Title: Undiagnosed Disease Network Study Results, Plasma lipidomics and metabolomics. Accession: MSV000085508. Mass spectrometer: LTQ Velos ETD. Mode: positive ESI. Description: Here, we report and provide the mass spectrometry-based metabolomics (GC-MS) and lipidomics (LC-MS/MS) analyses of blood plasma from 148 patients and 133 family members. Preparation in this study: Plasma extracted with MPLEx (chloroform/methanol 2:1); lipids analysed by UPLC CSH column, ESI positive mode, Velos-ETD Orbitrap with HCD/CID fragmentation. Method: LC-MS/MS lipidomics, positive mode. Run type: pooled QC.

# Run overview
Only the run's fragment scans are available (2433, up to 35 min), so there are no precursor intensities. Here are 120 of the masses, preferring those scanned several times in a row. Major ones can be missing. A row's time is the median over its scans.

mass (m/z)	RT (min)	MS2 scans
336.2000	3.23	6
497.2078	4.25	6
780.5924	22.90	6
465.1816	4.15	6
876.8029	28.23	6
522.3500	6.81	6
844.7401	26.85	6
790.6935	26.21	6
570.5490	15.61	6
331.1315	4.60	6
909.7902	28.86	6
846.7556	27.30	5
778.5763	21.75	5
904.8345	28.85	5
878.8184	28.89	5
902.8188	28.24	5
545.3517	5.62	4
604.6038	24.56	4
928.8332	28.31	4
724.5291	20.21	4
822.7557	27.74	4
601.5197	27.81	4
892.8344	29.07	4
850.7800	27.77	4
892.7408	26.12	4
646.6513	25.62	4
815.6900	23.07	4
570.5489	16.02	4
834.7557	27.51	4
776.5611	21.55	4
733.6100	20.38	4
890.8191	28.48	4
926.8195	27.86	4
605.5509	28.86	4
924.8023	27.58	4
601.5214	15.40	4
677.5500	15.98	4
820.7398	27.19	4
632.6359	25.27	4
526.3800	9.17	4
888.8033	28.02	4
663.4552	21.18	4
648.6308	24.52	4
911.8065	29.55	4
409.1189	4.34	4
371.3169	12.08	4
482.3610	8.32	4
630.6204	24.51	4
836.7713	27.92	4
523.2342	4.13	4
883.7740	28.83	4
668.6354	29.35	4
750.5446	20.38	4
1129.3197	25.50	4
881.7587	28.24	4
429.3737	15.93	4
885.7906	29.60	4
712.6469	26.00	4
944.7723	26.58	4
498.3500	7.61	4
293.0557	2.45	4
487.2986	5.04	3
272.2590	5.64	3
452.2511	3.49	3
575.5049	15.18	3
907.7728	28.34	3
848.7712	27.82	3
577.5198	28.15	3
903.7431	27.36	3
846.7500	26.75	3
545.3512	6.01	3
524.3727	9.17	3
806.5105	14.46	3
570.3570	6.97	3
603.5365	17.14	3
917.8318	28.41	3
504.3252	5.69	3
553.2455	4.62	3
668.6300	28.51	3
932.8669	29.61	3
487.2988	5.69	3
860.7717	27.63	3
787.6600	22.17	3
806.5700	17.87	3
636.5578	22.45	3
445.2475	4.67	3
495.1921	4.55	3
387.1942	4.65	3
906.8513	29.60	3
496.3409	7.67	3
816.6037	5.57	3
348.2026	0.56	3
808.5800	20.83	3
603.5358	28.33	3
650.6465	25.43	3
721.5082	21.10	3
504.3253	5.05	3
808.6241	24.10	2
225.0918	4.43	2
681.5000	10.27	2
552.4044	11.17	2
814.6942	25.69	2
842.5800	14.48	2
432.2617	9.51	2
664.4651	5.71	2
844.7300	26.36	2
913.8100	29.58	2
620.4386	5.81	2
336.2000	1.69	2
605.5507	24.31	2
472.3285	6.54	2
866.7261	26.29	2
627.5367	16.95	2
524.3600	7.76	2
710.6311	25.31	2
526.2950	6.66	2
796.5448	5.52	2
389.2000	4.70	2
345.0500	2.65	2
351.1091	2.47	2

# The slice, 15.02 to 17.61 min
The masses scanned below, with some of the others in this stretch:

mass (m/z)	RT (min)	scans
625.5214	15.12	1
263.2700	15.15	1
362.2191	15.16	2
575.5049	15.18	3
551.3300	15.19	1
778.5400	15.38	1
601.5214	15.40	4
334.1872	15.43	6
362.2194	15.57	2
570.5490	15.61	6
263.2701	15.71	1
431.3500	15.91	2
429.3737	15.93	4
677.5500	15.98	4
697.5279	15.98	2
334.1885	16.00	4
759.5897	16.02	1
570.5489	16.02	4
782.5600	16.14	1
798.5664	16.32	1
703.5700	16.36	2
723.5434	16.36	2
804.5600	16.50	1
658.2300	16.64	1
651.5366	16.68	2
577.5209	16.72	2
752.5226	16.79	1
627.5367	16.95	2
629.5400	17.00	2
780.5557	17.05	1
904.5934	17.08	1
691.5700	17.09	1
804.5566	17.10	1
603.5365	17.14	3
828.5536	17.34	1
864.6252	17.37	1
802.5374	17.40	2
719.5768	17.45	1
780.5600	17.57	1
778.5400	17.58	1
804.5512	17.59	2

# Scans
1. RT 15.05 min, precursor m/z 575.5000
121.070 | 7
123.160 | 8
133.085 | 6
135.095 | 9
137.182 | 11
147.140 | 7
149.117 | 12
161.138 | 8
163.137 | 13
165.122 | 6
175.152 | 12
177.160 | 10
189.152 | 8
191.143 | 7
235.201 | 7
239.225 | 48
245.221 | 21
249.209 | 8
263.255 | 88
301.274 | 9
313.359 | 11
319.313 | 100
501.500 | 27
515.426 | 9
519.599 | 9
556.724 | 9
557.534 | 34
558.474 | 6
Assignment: Neutral losses: C2H2O3 to 501.500. Small ions: 149.117 C7H17O3+. No formula scored well. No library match.

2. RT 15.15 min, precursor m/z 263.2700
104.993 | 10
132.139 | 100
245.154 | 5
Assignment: Ion formula probably C14H35N2O2+. Estimated probability 0.74.
Assigned peaks: 132.139 = C7H18NO+

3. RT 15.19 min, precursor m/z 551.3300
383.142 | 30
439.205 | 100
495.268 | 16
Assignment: Tentatively bis(2,4-ditert-butylphenyl) phenyl phosphate, CC(C)(C)c1ccc(OP(=O)(Oc2ccccc2)Oc2ccc(C(C)(C)C)cc2C(C)(C)C)c(C(C)(C)C)c1 (C34H47O4P, [M+H]+). Estimated probability 0.55.
Structure candidates for C34H47O4P [M+H]+, most likely first: bis(2,4-ditert-butylphenyl) phenyl phosphate, CC(C)(C)c1ccc(OP(=O)(Oc2ccccc2)Oc2ccc(C(C)(C)C)cc2C(C)(C)C)c(C(C)(C)C)c1, p=55%; other, p=45%
Assigned peaks: 495.268 = C30H40O4P+ (loss of C4H8); 439.205 = C26H32O4P+; 383.142 = C22H24O4P+

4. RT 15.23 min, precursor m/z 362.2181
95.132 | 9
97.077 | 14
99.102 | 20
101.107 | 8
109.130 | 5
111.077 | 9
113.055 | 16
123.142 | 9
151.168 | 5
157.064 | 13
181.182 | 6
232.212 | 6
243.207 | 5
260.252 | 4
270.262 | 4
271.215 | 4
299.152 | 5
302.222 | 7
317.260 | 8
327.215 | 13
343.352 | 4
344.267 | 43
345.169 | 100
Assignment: Ion formula C17H32NO7+; adduct and structure open. A better scan would help confirm this.

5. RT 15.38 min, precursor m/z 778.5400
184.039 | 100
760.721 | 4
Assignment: Tentatively the lipid PC 36:6 (C44H76NO8P, [M+H]+). A better scan would help confirm this. Estimated probability 0.67.
Assigned peaks: 184.039 = C11H6NO2+

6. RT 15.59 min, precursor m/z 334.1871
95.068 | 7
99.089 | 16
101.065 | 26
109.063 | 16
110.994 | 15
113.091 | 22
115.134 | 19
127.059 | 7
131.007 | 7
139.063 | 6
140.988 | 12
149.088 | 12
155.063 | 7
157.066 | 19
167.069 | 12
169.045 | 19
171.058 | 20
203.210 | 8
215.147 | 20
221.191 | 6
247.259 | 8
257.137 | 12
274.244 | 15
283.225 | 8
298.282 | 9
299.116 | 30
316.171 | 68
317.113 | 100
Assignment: Ion formula probably C15H28NO7+. A better scan would help confirm this.

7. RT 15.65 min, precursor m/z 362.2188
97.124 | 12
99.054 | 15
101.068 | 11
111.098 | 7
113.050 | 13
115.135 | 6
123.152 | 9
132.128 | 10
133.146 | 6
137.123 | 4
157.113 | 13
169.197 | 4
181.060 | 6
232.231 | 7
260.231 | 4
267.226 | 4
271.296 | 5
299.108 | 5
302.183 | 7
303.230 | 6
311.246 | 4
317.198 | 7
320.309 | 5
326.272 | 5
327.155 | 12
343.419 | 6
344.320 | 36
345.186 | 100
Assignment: Ion formula probably C17H32NO7+. A better scan would help confirm this.

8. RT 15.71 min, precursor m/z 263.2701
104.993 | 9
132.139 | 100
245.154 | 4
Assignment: Ion formula probably C14H35N2O2+. Estimated probability 0.74.
Assigned peaks: 132.139 = C7H18NO+

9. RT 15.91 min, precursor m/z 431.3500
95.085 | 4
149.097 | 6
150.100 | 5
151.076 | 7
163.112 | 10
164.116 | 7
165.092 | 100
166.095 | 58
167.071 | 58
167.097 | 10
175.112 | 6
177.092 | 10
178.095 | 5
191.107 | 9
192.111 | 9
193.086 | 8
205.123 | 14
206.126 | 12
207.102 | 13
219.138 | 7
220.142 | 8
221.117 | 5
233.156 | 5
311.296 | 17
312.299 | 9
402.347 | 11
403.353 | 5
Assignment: Small ions: 149.097 C10H13O+. Formula candidates: C23H47N2O5+ 0.21. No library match.

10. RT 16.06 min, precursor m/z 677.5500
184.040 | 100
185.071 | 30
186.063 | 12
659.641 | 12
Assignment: Reads as inorganic or metal-containing ion. A better scan would help confirm this. Estimated probability 0.75.

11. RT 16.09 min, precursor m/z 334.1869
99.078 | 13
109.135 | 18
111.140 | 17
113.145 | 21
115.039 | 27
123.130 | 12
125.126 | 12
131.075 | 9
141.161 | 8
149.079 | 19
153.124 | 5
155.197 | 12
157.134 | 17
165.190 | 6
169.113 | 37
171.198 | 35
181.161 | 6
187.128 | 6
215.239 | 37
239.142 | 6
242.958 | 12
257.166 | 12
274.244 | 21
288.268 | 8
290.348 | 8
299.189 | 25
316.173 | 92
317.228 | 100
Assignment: Small ions: 157.134 C8H17N2O+, 115.039 C5H7O3+. No formula scored well. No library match.

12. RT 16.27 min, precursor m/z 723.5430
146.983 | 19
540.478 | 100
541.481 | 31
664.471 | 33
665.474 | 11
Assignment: Ion C39H77N2NaO6P+, likely [M+Na]+ of C39H77N2O6P; structure open. Estimated probability 0.99.
Assigned peaks: 664.471 = C36H68NNaO6P+ (loss of C3H9N); 146.983 = C2H5NaO4P+

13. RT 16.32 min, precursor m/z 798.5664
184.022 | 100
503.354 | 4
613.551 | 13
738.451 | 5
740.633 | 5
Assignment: Ion formula probably C44H81NO9P+. A better scan would help confirm this.

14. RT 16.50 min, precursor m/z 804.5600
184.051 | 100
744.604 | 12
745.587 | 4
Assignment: Ion formula probably C46H79NO8P+. A better scan would help confirm this. Estimated probability 0.77.

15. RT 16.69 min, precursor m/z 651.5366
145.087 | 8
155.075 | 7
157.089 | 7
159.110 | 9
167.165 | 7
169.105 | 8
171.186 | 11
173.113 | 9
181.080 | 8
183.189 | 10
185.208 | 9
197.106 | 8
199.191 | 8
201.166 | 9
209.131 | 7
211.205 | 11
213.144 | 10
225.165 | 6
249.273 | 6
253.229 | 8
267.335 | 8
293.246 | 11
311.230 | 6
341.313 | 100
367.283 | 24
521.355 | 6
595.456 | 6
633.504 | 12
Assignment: Ion formula C43H71O4+; adduct and structure open. A better scan would help confirm this.

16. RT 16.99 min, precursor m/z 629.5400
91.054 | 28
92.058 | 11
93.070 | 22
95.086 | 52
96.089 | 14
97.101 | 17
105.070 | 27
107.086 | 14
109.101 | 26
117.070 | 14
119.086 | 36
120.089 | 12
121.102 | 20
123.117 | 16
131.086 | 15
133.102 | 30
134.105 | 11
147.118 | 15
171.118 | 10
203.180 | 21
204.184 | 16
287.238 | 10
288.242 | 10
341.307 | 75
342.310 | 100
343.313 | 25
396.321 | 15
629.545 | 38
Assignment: Small ions: 171.118 C13H15+, 147.118 C11H15+, 133.102 C10H13+, 131.086 C10H11+, 123.117 C9H15+, 121.102 C9H13+, 119.086 C9H11+, 117.070 C9H9+, 109.101 C8H13+, 107.086 C8H11+, 105.070 C8H9+, 97.101 C7H13+, 95.086 C7H11+, 93.070 C7H9+, 91.054 C7H7+. No formula scored well. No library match.

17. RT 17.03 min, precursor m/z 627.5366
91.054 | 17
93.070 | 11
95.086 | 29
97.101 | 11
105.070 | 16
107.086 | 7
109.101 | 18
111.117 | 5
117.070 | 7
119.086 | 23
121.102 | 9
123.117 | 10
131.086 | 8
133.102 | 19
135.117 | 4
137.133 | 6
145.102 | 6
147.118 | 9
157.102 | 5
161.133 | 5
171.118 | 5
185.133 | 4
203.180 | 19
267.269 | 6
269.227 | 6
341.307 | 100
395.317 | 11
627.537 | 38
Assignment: Ion formula probably C41H71O4+.
Assigned peaks: 627.537 = precursor; 395.317 = C24H43O4+; 341.307 = C21H41O3+; 269.227 = C20H29+; 267.269 = C18H35O+; 203.180 = C15H23+; 185.133 = C14H17+; 171.118 = C13H15+; 161.133 = C12H17+; 157.102 = C12H13+; 147.118 = C11H15+; 145.102 = C11H13+; 137.133 = C10H17+; 135.117 = C10H15+; 133.102 = C10H13+; 131.086 = C10H11+; 123.117 = C9H15+; 121.102 = C9H13+; 119.086 = C9H11+; 117.070 = C9H9+; 111.117 = C8H15+; 109.101 = C8H13+; 107.086 = C8H11+; 105.070 = C8H9+; 97.101 = C7H13+; 95.086 = C7H11+; 93.070 = C7H9+; 91.054 = C7H7+

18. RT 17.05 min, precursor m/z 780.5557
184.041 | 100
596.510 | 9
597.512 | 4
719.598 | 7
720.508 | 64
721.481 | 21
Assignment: Ion formula C44H79NO8P+; adduct and structure open. Much of the strong signal is not assigned to this ion.

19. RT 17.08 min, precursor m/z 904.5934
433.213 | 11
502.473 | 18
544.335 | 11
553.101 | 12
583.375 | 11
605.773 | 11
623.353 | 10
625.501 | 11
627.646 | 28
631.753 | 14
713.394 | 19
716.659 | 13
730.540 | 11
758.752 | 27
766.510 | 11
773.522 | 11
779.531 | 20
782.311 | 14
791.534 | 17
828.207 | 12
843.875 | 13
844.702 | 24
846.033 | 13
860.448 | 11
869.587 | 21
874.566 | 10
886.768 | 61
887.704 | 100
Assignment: Ion formula probably C47H87NO13P+.

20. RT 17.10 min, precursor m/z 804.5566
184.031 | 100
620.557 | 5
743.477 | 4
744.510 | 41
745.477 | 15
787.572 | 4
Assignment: Tentatively the lipid PC 38:7 (C46H78NO8P, [M+H]+). A better scan would help confirm this. Estimated probability 0.58.
Assigned peaks: 744.510 = C44H73O7P+•

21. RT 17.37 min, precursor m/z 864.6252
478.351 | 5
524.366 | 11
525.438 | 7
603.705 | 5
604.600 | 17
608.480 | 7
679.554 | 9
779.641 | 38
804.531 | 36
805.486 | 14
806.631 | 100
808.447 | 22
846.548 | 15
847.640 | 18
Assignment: Ion formula probably C46H90NO11S+.

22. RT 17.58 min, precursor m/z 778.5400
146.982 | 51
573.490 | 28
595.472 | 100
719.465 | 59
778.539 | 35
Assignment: Ion formula probably C42H78NNaO8P+. Estimated probability 0.51. Likely class: Glycerophospholipids.
Assigned peaks: 778.539 = precursor; 719.465 = C39H69NaO8P+ (loss of C3H9N); 146.982 = C2H5NaO4P+

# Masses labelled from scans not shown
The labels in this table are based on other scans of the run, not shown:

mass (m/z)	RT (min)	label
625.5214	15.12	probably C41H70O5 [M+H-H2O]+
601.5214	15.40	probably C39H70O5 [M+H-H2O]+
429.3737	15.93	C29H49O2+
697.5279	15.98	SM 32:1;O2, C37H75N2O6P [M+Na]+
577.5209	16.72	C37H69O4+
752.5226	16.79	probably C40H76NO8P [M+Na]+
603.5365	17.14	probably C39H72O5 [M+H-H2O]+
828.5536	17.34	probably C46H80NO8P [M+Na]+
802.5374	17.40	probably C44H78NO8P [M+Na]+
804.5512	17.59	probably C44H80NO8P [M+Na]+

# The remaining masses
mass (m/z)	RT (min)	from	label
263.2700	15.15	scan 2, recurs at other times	tentatively C14H35N2O2+ (perhaps background, or a peak's tail)
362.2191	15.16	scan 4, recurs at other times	probably C17H32NO7+ (perhaps background, or a peak's tail)
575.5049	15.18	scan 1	unknown
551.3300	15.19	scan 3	tentatively bis(2,4-ditert-butylphenyl) phenyl phosphate, C34H47O4P [M+H]+, usually a lab contaminant
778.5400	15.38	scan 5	tentatively PC 36:6, C44H76NO8P [M+H]+
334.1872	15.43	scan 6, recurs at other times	tentatively C15H28NO7+ (perhaps background, or a peak's tail)
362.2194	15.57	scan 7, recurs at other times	tentatively C17H32NO7+ (perhaps background, or a peak's tail)
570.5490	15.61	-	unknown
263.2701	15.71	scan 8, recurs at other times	tentatively C14H35N2O2+ (perhaps background, or a peak's tail)
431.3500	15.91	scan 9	unknown
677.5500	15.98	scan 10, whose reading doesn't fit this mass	unknown
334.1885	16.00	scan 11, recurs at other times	unknown (perhaps background, or a peak's tail)
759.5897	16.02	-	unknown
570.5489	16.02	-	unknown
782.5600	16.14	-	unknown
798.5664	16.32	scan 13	tentatively C44H81NO9P+
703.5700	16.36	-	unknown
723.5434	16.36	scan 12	probably C39H77N2O6P [M+Na]+
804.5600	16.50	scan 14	tentatively C46H79NO8P+
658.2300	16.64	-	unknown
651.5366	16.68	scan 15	probably C43H71O4+
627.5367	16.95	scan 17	tentatively C41H71O4+
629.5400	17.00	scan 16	unknown
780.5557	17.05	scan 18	probably C44H79NO8P+ (the spectrum may be mixed)
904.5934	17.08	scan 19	tentatively C47H87NO13P+
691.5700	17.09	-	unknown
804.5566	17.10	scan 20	tentatively PC 38:7, C46H78NO8P [M+H]+
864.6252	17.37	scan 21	tentatively C46H90NO11S+
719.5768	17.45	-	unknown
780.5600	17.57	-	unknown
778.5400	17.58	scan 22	tentatively C42H78NNaO8P+